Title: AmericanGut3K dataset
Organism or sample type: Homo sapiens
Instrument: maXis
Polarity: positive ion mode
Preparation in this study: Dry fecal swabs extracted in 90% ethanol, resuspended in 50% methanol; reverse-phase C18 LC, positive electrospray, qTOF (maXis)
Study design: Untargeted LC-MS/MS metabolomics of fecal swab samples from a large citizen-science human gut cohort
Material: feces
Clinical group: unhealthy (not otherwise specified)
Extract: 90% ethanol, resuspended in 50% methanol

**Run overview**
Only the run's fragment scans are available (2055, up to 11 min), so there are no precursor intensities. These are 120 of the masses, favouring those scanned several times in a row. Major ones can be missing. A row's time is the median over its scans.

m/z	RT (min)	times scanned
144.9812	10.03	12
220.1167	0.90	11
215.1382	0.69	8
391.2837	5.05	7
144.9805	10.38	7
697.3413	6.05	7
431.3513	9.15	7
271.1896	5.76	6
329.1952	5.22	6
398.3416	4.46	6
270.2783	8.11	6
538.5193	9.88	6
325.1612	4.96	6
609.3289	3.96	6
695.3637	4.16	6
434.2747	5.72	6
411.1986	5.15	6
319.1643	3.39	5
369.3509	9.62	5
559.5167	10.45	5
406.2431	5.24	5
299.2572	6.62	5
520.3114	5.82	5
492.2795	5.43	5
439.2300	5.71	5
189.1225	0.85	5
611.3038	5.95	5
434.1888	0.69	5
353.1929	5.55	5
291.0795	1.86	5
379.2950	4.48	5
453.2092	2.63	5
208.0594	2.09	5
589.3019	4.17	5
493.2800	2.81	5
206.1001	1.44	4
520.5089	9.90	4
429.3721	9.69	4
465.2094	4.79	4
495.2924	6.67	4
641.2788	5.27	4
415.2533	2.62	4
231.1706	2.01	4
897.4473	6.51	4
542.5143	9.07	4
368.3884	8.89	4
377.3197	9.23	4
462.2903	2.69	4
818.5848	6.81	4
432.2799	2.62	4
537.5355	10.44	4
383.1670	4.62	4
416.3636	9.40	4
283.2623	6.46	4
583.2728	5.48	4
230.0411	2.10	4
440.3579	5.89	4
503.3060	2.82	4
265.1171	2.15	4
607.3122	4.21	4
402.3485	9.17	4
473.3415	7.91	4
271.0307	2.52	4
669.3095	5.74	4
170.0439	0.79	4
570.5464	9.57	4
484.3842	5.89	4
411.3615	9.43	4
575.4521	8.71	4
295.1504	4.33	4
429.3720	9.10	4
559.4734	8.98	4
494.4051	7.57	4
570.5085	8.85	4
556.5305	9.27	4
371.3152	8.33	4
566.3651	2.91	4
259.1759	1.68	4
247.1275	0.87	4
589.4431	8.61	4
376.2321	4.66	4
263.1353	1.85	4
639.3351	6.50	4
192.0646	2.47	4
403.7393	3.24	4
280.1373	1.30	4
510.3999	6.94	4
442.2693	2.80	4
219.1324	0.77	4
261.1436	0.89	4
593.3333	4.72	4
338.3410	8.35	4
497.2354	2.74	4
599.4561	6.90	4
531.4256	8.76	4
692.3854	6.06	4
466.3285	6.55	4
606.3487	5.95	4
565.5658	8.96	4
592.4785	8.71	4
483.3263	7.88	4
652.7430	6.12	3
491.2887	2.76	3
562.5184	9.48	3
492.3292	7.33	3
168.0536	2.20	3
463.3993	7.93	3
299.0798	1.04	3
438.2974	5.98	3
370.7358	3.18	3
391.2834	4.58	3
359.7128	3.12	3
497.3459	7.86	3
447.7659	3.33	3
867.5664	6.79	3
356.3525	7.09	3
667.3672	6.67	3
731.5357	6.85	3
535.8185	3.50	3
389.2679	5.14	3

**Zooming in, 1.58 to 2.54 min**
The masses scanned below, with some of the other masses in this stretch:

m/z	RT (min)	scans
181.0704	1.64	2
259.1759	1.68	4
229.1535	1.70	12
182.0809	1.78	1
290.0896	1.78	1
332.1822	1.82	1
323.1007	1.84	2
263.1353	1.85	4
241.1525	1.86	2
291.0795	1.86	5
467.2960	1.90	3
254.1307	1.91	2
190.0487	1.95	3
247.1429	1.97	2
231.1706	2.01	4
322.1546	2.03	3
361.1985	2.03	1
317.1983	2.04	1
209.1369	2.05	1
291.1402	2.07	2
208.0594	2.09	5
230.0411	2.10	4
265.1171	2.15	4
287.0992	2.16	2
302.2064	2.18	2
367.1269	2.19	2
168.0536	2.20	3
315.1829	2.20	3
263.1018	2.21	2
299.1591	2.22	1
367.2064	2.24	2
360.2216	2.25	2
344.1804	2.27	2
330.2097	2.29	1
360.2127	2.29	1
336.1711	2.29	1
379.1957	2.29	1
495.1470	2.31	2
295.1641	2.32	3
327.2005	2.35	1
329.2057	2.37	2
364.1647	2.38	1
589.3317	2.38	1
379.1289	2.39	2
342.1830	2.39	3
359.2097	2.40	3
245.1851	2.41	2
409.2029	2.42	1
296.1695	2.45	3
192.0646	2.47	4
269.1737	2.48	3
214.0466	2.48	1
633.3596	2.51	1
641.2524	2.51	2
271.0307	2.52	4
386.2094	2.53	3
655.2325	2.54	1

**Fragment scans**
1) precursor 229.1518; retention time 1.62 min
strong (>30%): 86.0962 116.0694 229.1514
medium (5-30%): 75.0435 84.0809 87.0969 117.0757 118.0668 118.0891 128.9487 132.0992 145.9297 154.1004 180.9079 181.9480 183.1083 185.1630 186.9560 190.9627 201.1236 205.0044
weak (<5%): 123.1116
Low-mass fragments fit 116.0694 C5H10NO2+, 86.0962 C5H12N+, 75.0435 C3H7O2+. Possible markers: 86.0962 (leucine or isoleucine immonium).

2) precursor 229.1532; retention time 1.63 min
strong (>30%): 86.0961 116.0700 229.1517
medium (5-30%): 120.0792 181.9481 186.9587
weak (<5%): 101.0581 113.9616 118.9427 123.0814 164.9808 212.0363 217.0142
Likely formula C11H20N2O3 ([M+H]+, ion C11H21N2O3+). Estimated probability 0.90. Class: Carboxylic acids and derivatives.
Assigned peaks:
  86.0961 C5H12N+ (C6H9NO3 lost)
  101.0581 C5H9O2+ (C6H12N2O lost)
  116.0700 C5H10NO2+ (C6H11NO lost)
  120.0792 C8H10N+
  229.1517 precursor
Ranked candidates for C11H20N2O3 [M+H]+:
  H-Ile-Pro-OH, CCC(C)C(N)C(=O)N1CCCC1C(=O)O 20%
  Leucylproline, CC(C)CC(N)C(=O)N1CCCC1C(=O)O 7%
  none of these 73%

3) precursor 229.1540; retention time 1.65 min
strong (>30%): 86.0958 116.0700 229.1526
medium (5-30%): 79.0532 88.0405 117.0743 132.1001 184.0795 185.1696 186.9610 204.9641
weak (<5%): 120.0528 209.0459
Likely formula C11H20N2O3 ([M+H]+, ion C11H21N2O3+). Estimated probability 0.93. Class: Carboxylic acids and derivatives. This scan alone may not settle the call.
Assigned peaks:
  79.0532 C6H7+ (C5H14N2O3 lost)
  86.0958 C5H12N+ (C6H9NO3 lost)
  116.0700 C5H10NO2+ (C6H11NO lost)
  132.1001 C6H14NO2+ (C5H7NO lost)
  229.1526 precursor
Ranked candidates for C11H20N2O3 [M+H]+:
  H-Ile-Pro-OH, CCC(C)C(N)C(=O)N1CCCC1C(=O)O 17%
  Leucylproline, CC(C)CC(N)C(=O)N1CCCC1C(=O)O 13%
  none of these 70%

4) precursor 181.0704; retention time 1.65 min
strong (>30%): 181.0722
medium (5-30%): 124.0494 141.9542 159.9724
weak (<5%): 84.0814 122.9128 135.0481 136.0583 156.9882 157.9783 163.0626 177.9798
Best ion formula, uncertain: C7H9N4O2+. This scan alone may not settle the call.

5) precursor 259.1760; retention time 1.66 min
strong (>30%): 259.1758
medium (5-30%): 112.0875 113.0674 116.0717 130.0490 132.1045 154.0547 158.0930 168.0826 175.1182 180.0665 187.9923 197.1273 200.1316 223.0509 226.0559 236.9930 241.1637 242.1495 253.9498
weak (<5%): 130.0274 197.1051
Likely formula C11H22N4O3 ([M+H]+, ion C11H23N4O3+).

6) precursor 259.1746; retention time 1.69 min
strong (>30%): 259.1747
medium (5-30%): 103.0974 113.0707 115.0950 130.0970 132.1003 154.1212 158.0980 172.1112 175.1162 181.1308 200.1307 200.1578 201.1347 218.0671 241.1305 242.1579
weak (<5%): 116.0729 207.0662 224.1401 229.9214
Ion formula C11H23N4O3+; adduct and structure open. This scan alone may not settle the call.

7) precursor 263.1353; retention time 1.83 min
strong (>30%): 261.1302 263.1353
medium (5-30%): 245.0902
Best ion formula, uncertain: C12H20N2NaO3+. Another ion of the same compound would help confirm this.

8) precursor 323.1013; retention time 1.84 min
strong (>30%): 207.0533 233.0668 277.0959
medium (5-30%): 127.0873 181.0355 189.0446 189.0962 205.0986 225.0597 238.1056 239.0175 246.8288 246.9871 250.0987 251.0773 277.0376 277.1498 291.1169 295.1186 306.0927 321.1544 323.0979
Best ion formula, uncertain: C18H15N2O4+. Estimated probability 0.55.
Assigned peaks:
  181.0355 C8H7NO4+•
  205.0986 C16H13+ (C2H2N2O4 lost)
  207.0533 C13H7N2O+ (C5H8O3 lost)
  233.0668 C12H11NO4+•
  277.0959 C17H13N2O2+ (CH2O2 lost)
  323.0979 precursor

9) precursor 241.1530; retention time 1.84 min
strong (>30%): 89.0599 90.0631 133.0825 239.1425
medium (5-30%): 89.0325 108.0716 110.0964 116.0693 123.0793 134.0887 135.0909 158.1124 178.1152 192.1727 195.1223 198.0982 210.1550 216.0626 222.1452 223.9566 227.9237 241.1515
Low-mass fragments fit 116.0693 C5H10NO2+, 110.0964 C7H12N+, 89.0599 C4H9O2+. Possible markers: 89.0599 (polyethylene glycol unit).

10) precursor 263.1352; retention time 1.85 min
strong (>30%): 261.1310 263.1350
Best ion formula, uncertain: C12H20N2NaO3+. Another ion of the same compound would help confirm this.

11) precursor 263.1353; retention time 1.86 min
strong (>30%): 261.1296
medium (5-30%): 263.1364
Best ion formula, uncertain: C12H20N2NaO3+. Another ion of the same compound would help confirm this.

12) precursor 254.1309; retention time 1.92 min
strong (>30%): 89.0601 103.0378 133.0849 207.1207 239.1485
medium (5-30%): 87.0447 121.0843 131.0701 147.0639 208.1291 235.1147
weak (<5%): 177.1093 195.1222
Not annotated.

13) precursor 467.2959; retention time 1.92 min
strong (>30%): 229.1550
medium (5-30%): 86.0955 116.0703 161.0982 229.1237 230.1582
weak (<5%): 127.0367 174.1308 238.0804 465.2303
Low-mass fragments fit 116.0703 C5H10NO2+, 86.0955 C5H12N+.

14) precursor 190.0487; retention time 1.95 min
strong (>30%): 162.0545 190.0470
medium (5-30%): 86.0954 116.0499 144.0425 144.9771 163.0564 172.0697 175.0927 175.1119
Losses from the precursor: CO to 162.0545, CH2O2 to 144.0425. Candidate ion formulas, none certain: C10H8NO3+ 0.91. The first would be C10H7NO3 as [M+H]+. Under C10H8NO3+: peaks explained: 162.0545 C9H8NO2+, 144.0425 C9H6NO+, 116.0499 C8H6N+.

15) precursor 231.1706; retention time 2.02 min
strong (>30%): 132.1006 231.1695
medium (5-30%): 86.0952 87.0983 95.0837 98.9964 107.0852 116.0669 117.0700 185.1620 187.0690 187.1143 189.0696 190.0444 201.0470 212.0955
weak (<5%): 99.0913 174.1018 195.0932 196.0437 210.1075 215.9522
Likely formula C11H22N2O3 ([M+H]+, ion C11H23N2O3+).

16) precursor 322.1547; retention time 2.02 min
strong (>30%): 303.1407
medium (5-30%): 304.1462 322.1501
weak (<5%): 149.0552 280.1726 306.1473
Best ion formula, uncertain: C19H20N3O2+. This scan alone may not settle the call.

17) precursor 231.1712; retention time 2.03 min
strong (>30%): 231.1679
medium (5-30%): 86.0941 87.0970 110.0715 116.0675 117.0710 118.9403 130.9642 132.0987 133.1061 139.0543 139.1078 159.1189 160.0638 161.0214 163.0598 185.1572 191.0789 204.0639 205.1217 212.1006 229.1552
Best ion formula, uncertain: C11H23N2O3+. This scan alone may not settle the call.

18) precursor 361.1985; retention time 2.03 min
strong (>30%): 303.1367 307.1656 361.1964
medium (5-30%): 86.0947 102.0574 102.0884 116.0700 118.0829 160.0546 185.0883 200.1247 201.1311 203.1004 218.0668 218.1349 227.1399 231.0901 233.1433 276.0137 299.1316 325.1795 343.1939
Best ion formula, uncertain: C16H29N2O7+. This scan alone may not settle the call.

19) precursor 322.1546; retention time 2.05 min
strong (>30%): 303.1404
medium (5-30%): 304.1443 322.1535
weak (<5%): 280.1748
Best ion formula, uncertain: C19H20N3O2+. This scan alone may not settle the call.

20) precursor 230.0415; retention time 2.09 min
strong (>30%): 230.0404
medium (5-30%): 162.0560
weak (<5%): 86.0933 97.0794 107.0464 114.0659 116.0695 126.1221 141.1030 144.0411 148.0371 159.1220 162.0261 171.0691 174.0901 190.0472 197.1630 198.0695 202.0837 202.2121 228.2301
Ion formula C10H9NNaO4+; adduct and structure open. Another ion of the same compound would help confirm this.

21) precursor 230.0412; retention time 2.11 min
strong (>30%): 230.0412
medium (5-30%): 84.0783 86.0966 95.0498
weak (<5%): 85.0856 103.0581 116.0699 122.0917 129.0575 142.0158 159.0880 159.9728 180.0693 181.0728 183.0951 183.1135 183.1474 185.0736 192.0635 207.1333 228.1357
Best ion formula, uncertain: C10H9NNaO4+. Another ion of the same compound would help confirm this.

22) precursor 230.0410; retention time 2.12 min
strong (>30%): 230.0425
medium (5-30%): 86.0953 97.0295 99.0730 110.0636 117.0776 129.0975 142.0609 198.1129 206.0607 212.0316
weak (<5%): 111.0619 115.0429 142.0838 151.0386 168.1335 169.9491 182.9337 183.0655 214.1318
Ion formula C10H9NNaO4+; adduct and structure open. Another ion of the same compound would help confirm this.

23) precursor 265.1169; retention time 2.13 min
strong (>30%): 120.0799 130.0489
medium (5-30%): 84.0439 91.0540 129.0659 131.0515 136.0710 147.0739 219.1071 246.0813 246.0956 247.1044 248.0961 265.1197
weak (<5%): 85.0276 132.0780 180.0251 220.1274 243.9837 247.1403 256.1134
Likely Phenylacetylglutamine, NC(=O)CCC(NC(=O)Cc1ccccc1)C(=O)O (C13H16N2O4, [M+H]+). Estimated probability 0.89. Class: Carboxylic acids and derivatives. This scan alone may not settle the call.
Assigned peaks:
  84.0439 C4H6NO+ (C9H11NO3 lost)
  85.0276 C4H5O2+ (C9H12N2O2 lost)
  91.0540 C7H7+ benzyl/tropylium
  120.0799 C8H10N+ (C5H7NO4 lost)
  129.0659 C5H9N2O2+ (C8H8O2 lost)
  130.0489 C5H8NO3+ (piece *C(CCC(N)=O)C(=O)O)
  265.1197 precursor
Ranked candidates for C13H16N2O4 [M+H]+:
  Phenylacetylglutamine, NC(=O)CCC(NC(=O)Cc1ccccc1)C(=O)O 89%
  none of these 11%

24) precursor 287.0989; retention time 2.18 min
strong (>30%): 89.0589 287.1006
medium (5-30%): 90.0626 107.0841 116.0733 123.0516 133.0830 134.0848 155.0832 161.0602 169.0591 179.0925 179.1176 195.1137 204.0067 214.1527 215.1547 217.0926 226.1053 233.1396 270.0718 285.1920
Comes out with scan 23, and together they fit one molecule, C13H16N2O4, as [M+H]+ there and [M+Na]+ here. That would make the ion C13H16N2NaO4+.

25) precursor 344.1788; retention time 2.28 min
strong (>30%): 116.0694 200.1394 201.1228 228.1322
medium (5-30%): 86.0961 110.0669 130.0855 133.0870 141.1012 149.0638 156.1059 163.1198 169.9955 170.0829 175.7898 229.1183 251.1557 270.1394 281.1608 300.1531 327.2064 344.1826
Losses from the precursor: C8H13NO5 to 141.1012. Low-mass fragments fit 116.0694 C5H10NO2+, 86.0961 C5H12N+. Possible markers: 86.0961 (leucine or isoleucine immonium).

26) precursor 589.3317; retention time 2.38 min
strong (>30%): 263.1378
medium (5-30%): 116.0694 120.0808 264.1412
Low-mass fragments fit 120.0808 C8H10N+, 116.0694 C5H10NO2+.

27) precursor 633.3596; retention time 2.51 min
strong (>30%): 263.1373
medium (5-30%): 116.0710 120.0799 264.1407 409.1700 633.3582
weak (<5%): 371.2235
Low-mass fragments fit 120.0799 C8H10N+, 116.0710 C5H10NO2+.

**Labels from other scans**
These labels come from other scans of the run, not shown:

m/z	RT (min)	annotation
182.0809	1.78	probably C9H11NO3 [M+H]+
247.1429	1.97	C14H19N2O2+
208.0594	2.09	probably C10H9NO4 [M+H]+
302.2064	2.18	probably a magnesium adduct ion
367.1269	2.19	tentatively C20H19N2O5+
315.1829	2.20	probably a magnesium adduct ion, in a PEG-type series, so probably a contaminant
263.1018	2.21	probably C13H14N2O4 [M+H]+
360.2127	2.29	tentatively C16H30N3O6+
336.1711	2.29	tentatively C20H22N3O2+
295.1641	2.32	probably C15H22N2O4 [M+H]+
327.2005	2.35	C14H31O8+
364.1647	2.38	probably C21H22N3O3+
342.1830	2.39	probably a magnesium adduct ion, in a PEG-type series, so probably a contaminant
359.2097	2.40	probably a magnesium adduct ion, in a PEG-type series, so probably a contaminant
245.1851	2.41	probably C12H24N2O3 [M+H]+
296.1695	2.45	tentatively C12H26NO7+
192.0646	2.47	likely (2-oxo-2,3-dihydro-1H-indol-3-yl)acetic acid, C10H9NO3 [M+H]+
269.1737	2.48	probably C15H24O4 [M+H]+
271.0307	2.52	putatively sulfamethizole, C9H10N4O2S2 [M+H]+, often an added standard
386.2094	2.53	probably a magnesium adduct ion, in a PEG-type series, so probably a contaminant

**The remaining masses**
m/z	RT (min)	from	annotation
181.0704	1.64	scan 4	tentatively C7H9N4O2+
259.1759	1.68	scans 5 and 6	probably C11H22N4O3 [M+H]+
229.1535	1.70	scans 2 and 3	probably C11H20N2O3 [M+H]+
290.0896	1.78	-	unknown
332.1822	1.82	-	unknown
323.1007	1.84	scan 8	tentatively C18H15N2O4+
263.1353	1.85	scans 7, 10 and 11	tentatively C12H20N2NaO3+
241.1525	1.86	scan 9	unknown
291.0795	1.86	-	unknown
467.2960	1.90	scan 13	unknown
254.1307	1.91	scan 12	unknown
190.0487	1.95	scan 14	unknown
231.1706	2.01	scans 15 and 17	probably C11H22N2O3 [M+H]+
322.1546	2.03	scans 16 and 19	tentatively C19H20N3O2+
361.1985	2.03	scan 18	tentatively C16H29N2O7+
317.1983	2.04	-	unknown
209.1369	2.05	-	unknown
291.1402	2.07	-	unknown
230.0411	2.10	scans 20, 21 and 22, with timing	probably [M+Na]+ of the molecule that gives 208.0594 (C10H9NO4)
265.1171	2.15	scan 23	likely Phenylacetylglutamine, C13H16N2O4 [M+H]+
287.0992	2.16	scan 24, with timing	probably [M+Na]+ of the molecule that gives 265.1171 (likely Phenylacetylglutamine)
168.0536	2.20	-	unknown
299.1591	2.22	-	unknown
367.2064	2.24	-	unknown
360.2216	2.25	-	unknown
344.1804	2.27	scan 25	unknown
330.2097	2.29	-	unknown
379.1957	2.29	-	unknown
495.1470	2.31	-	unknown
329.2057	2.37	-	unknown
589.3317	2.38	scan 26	unknown
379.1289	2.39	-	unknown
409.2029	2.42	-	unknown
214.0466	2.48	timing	probably [M+Na]+ of the molecule that gives 192.0646 (likely (2-oxo-2,3-dihydro-1H-indol-3-yl)acetic acid)
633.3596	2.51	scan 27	unknown
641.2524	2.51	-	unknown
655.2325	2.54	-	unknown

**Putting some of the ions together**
- At 2.09 min, 2 masses probably come from one molecule, C10H9NO4: 208.0594 [M+H]+ and 230.0411 [M+Na]+.
- At 2.15 min, 2 masses probably come from one molecule, likely Phenylacetylglutamine (C13H16N2O4): 265.1171 [M+H]+ and 287.0992 [M+Na]+.
- At 2.47 min, 2 masses probably come from one molecule, likely (2-oxo-2,3-dihydro-1H-indol-3-yl)acetic acid (C10H9NO3): 192.0646 [M+H]+ and 214.0466 [M+Na]+.